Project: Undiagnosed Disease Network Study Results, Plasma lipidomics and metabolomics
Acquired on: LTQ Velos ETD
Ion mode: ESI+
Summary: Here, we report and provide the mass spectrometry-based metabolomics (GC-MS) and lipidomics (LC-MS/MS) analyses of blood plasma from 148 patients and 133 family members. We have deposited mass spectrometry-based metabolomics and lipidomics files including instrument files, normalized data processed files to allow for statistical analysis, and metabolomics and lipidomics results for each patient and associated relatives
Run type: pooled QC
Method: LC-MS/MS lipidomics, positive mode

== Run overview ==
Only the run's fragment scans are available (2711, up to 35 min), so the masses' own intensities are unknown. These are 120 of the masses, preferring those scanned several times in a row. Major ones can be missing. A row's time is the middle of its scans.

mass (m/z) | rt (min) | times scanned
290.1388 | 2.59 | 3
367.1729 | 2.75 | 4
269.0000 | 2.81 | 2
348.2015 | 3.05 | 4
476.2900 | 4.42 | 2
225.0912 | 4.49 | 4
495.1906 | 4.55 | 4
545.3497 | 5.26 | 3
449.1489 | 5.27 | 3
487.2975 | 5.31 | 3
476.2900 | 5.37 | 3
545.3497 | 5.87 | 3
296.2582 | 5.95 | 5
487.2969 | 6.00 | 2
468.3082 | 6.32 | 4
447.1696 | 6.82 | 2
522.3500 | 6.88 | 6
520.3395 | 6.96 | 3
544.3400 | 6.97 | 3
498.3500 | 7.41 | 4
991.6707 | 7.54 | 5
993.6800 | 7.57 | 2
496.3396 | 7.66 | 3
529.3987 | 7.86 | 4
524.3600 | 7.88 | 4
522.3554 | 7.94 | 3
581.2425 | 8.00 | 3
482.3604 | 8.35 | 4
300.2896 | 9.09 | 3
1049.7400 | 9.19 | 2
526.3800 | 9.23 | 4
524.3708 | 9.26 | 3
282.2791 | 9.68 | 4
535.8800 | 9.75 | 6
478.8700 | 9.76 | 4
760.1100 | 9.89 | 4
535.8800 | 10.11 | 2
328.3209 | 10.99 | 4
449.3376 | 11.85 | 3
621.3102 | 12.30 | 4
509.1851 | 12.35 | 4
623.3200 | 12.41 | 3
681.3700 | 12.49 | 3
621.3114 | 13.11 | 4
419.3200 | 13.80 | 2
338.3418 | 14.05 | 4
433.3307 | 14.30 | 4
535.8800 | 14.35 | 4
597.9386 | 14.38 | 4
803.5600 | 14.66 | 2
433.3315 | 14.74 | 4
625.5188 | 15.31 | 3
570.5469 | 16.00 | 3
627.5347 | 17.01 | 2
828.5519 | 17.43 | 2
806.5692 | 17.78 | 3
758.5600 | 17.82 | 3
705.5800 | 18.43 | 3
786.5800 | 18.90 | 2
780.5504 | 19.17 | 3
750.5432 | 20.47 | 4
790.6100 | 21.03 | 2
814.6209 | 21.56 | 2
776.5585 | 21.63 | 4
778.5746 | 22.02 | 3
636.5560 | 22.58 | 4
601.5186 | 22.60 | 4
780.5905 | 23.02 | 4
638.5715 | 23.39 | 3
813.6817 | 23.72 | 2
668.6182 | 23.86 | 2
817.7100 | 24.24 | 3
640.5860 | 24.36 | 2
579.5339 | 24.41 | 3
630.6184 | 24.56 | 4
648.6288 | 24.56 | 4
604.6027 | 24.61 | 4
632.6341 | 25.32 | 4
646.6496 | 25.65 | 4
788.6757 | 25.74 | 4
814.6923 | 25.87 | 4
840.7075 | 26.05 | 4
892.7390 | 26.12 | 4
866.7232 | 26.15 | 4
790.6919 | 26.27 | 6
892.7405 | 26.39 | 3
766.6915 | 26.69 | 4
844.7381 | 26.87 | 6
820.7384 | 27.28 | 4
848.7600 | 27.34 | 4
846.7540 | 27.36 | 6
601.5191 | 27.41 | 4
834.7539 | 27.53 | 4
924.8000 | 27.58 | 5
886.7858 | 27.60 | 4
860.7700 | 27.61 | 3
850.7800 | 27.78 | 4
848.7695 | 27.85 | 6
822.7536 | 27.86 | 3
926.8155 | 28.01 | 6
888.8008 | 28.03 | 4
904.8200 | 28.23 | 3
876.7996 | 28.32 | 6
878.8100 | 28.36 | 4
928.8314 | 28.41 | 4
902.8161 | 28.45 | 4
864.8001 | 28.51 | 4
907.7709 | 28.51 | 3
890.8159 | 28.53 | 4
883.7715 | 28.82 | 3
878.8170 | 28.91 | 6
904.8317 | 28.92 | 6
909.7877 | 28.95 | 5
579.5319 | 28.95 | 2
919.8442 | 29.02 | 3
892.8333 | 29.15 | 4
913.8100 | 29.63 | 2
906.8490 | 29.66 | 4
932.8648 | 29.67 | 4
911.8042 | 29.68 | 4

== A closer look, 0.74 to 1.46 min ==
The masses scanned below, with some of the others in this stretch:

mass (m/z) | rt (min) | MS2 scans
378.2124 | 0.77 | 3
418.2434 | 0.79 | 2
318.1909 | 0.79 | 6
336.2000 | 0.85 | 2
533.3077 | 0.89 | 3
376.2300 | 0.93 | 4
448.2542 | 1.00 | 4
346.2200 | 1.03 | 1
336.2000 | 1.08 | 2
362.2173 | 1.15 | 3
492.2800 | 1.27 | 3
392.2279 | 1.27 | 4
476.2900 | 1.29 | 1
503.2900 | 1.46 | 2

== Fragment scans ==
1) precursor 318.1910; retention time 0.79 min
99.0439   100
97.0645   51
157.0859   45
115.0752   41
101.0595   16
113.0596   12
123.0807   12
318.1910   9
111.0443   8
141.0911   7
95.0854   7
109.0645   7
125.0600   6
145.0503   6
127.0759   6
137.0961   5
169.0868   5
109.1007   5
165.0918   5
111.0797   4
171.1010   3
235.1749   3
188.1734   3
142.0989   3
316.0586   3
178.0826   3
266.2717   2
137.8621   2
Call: C15H28NO6+; most likely C15H24O6 as [M+NH4]+. No structure assigned. Estimated probability 0.88.
Peak assignments:
- 318.1910: precursor
- 169.0868: C9H13O3+ loss of C6H15NO3
- 165.0918: C10H13O2+
- 157.0859: C8H13O3+ loss of C7H15NO3
- 145.0503: C6H9O4+ loss of C9H19NO2
- 141.0911: C8H13O2+ loss of C7H15NO4
- 137.0961: C9H13O+ loss of C6H15NO5
- 127.0759: C7H11O2+ loss of C8H17NO4
- 125.0600: C7H9O2+ loss of C8H19NO4
- 123.0807: C8H11O+ loss of C7H17NO5
- 115.0752: C6H11O2+
- 113.0596: C6H9O2+
- 111.0443: C6H7O2+
- 109.1007: C8H13+
- 109.0645: C7H9O+
- 101.0595: C5H9O2+
- 99.0439: C5H7O2+
- 97.0645: C6H9O+
- 95.0854: C7H11+
Structure candidates for C15H24O6 [M+NH4]+, most likely first:
- CC=COC1C(C2COC(C)(C)O2)OC2OC(C)(C)OC21, p=11%
- other, p=89%

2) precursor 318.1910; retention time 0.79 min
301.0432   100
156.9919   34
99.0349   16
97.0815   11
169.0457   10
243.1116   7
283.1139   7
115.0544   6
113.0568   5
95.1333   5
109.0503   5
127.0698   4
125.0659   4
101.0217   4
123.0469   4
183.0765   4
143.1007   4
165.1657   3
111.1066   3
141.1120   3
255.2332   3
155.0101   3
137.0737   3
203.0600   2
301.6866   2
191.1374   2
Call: Composition C15H28NO6+; not identified further. A better scan would help confirm this. Much of the strong signal is not assigned to this ion.

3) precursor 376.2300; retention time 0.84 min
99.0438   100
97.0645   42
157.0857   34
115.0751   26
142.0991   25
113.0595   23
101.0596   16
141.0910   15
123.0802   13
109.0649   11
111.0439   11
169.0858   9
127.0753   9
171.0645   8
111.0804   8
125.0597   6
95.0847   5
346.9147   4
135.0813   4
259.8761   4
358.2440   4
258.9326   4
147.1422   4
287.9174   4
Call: Candidate ion formulas, none certain: C16H35NNaO7+ 0.70. If right, neutral C16H35NO7, [M+Na]+. Under C16H35NNaO7+: fragment formulas: 171.0645 C8H11O4+, 169.0858 C9H13O3+, 157.0857 C8H13O3+, 141.0910 C8H13O2+, 135.0813 C9H11O+, 127.0753 C7H11O2+, 125.0597 C7H9O2+, 123.0802 C8H11O+, 115.0751 C6H11O2+, 113.0595 C6H9O2+, 111.0804 C7H11O+, 111.0439 C6H7O2+, 109.0649 C7H9O+, 101.0596 C5H9O2+, 99.0438 C5H7O2+, 97.0645 C6H9O+, 95.0847 C7H11+.

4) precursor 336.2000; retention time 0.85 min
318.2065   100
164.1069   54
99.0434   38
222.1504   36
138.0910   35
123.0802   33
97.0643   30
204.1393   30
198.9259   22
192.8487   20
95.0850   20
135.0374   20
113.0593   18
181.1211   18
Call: Fragments with one fitting formula: 164.1069 C10H14NO+, 95.0850 C7H11+.

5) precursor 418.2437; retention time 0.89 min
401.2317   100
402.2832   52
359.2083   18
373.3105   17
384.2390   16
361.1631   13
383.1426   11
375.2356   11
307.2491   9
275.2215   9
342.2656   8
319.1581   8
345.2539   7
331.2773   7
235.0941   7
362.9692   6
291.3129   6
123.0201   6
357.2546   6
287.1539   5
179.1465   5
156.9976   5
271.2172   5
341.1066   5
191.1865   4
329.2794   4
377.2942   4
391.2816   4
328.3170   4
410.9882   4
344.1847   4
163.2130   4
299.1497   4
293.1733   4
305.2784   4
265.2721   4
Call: Ion formula probably C20H36NO8+. A better scan would help confirm this. Much of the strong signal is not assigned to this ion.

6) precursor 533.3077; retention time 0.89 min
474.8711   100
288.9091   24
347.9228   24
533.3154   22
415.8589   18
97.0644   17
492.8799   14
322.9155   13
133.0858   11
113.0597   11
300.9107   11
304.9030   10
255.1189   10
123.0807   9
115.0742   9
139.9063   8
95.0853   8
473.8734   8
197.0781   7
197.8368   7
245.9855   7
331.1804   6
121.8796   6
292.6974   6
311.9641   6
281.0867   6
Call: Fragments with one fitting formula: 133.0858 C6H13O3+, 123.0807 C8H11O+, 113.0597 C6H9O2+, 95.0853 C7H11+.

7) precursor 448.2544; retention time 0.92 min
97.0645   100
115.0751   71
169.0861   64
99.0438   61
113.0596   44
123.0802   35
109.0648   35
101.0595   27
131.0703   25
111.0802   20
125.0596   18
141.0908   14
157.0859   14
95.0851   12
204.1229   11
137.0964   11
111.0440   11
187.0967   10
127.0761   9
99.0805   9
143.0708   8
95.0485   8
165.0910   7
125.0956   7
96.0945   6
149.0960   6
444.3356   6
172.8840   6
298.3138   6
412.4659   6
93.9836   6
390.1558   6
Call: Ion formula probably C21H38NO9+. Estimated probability 0.59.
Peak assignments:
- 204.1229: C9H18NO4+
- 187.0967: C9H15O4+
- 169.0861: C9H13O3+
- 165.0910: C10H13O2+
- 157.0859: C8H13O3+
- 149.0960: C10H13O+
- 143.0708: C7H11O3+
- 141.0908: C8H13O2+
- 137.0964: C9H13O+
- 131.0703: C6H11O3+
- 127.0761: C7H11O2+
- 125.0956: C8H13O+
- 125.0596: C7H9O2+
- 123.0802: C8H11O+
- 115.0751: C6H11O2+
- 113.0596: C6H9O2+
- 111.0802: C7H11O+
- 111.0440: C6H7O2+
- 109.0648: C7H9O+
- 101.0595: C5H9O2+
- 99.0805: C6H11O+
- 99.0438: C5H7O2+
- 97.0645: C6H9O+
- 95.0851: C7H11+
- 95.0485: C6H7O+

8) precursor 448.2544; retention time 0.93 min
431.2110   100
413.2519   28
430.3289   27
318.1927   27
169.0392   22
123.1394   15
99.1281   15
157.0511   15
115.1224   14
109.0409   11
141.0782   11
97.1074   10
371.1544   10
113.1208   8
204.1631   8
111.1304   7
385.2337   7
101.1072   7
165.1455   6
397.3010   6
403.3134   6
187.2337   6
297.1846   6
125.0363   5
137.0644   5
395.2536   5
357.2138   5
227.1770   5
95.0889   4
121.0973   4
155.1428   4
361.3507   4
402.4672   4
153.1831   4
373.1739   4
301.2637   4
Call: Fragments with one fitting formula: 157.0511 C8H5N4+, 101.1072 C5H13N2+.

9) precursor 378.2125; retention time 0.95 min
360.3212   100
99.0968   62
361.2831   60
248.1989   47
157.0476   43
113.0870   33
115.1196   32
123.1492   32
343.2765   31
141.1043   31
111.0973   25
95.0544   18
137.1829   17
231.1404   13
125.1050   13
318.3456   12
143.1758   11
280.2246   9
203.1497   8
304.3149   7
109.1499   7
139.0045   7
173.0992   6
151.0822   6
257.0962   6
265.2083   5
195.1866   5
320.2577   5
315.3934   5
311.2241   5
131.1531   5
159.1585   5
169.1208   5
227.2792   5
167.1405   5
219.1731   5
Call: Composition C17H32NO8+; not identified further. A better scan would help confirm this. Much of the strong signal is not assigned to this ion.

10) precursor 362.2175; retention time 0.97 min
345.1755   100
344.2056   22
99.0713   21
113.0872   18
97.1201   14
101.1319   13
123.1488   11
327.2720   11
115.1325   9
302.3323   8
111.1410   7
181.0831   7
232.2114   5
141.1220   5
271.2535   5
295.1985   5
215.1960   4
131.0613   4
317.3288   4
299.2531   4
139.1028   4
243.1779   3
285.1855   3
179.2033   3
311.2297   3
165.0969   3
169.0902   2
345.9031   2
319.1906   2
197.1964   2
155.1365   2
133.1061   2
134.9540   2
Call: Composition C17H32NO7+; not identified further. A better scan would help confirm this.

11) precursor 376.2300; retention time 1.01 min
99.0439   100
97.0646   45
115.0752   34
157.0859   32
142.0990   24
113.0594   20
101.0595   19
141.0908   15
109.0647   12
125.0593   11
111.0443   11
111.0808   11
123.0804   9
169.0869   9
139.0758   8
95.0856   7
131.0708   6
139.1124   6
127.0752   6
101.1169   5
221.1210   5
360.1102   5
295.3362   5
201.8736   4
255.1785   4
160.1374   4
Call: Candidate ion formulas, none certain: C16H35NNaO7+ 0.64; C22H34NO2S+ 0.35. If right, neutral C16H35NO7, [M+Na]+. Under C16H35NNaO7+: assigned product ions: 169.0869 C9H13O3+, 157.0859 C8H13O3+, 141.0908 C8H13O2+, 139.1124 C9H15O+, 139.0758 C8H11O2+, 131.0708 C6H11O3+, 127.0752 C7H11O2+, 125.0593 C7H9O2+, 123.0804 C8H11O+, 115.0752 C6H11O2+, 113.0594 C6H9O2+, 111.0808 C7H11O+, 111.0443 C6H7O2+, 109.0647 C7H9O+, 101.0595 C5H9O2+, 99.0439 C5H7O2+, 97.0646 C6H9O+, 95.0856 C7H11+.

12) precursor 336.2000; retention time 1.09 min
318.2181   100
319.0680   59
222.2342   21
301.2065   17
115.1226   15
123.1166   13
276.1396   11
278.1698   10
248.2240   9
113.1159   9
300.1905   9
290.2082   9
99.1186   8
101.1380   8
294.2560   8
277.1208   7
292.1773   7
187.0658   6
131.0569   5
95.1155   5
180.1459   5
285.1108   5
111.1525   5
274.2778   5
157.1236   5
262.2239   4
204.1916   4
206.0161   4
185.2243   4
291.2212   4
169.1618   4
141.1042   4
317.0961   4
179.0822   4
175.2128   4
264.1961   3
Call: Fragments with one fitting formula: 123.1166 C9H15+, 115.1226 C6H15N2+.

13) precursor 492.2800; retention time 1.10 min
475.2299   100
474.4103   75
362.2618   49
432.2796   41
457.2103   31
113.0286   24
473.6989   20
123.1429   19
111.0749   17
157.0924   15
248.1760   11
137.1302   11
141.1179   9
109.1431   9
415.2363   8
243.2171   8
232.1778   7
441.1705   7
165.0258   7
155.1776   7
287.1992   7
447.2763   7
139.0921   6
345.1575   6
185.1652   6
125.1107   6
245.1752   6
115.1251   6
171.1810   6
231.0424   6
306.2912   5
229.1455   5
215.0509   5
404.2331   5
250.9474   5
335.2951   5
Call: Composition C23H42NO10+; not identified further. A better scan would help confirm this. Much of the strong signal is not assigned to this ion.

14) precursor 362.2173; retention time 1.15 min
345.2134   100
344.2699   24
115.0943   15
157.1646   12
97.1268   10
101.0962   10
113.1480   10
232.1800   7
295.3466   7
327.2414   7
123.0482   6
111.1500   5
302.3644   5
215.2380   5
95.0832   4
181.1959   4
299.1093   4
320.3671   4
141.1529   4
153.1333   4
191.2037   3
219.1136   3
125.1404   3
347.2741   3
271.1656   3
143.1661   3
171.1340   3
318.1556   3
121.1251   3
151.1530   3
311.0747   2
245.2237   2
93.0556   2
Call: Composition C17H32NO7+; not identified further. A better scan would help confirm this. Estimated probability 0.95.
Peak assignments:
- 215.2380: C14H31O+ loss of C3HNO6
- 181.1959: C13H25+ loss of C4H7NO7
- 101.0962: C6H13O+

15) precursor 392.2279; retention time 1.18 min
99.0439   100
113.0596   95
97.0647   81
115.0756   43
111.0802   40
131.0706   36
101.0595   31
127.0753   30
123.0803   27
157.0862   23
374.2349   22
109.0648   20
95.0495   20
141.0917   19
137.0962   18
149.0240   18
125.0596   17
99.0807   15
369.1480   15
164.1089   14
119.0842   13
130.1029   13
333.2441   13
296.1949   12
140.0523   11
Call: Ion formula probably C18H34NO8+. Estimated probability 0.64.
Peak assignments:
- 157.0862: C8H13O3+
- 149.0240: C8H5O3+
- 141.0917: C8H13O2+
- 137.0962: C9H13O+
- 131.0706: C6H11O3+
- 127.0753: C7H11O2+
- 125.0596: C7H9O2+
- 123.0803: C8H11O+
- 115.0756: C6H11O2+
- 113.0596: C6H9O2+
- 111.0802: C7H11O+
- 109.0648: C7H9O+
- 101.0595: C5H9O2+
- 99.0807: C6H11O+
- 99.0439: C5H7O2+
- 97.0647: C6H9O+
- 95.0495: C6H7O+

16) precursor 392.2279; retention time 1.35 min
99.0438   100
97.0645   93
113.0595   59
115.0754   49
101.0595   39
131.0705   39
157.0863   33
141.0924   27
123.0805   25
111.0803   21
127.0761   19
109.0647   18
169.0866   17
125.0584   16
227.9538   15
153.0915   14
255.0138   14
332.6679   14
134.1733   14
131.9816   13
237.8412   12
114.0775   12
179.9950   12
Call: Ion formula probably C18H34NO8+. Estimated probability 0.64.
Peak assignments:
- 169.0866: C9H13O3+
- 157.0863: C8H13O3+
- 153.0915: C9H13O2+
- 131.0705: C6H11O3+
- 127.0761: C7H11O2+
- 123.0805: C8H11O+
- 115.0754: C6H11O2+
- 113.0595: C6H9O2+
- 111.0803: C7H11O+
- 109.0647: C7H9O+
- 101.0595: C5H9O2+
- 99.0438: C5H7O2+
- 97.0645: C6H9O+

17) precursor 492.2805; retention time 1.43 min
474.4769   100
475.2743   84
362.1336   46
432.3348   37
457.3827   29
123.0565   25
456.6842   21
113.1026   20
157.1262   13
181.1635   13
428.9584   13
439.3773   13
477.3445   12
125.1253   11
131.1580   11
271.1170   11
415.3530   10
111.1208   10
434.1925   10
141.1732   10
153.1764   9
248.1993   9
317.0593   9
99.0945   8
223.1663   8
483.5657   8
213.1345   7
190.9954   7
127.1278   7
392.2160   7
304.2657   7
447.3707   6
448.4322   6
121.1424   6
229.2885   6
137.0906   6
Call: Composition C23H42NO10+; not identified further. A better scan would help confirm this.

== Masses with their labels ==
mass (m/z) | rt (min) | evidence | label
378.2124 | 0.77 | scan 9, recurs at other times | probably C17H32NO8+ (the spectrum may be mixed) (perhaps background, or a peak's tail)
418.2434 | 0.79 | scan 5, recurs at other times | tentatively C20H36NO8+ (the spectrum may be mixed) (perhaps background, or a peak's tail)
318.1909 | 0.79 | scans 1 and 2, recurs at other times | probably C15H24O6 [M+NH4]+ (perhaps background, or a peak's tail)
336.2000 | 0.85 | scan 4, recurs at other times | unlabelled (perhaps background, or a peak's tail)
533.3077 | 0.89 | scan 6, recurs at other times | unlabelled (perhaps background, or a peak's tail)
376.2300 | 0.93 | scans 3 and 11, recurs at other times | unlabelled (perhaps background, or a peak's tail)
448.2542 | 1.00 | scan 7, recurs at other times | tentatively C21H38NO9+ (perhaps background, or a peak's tail)
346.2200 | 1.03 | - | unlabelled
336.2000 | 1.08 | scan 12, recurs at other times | unlabelled (perhaps background, or a peak's tail)
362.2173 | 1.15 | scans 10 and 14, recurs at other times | probably C17H32NO7+ (perhaps background, or a peak's tail)
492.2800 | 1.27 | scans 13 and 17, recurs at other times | probably C23H42NO10+ (the spectrum may be mixed) (perhaps background, or a peak's tail)
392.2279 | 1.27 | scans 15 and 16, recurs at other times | tentatively C18H34NO8+ (perhaps background, or a peak's tail)
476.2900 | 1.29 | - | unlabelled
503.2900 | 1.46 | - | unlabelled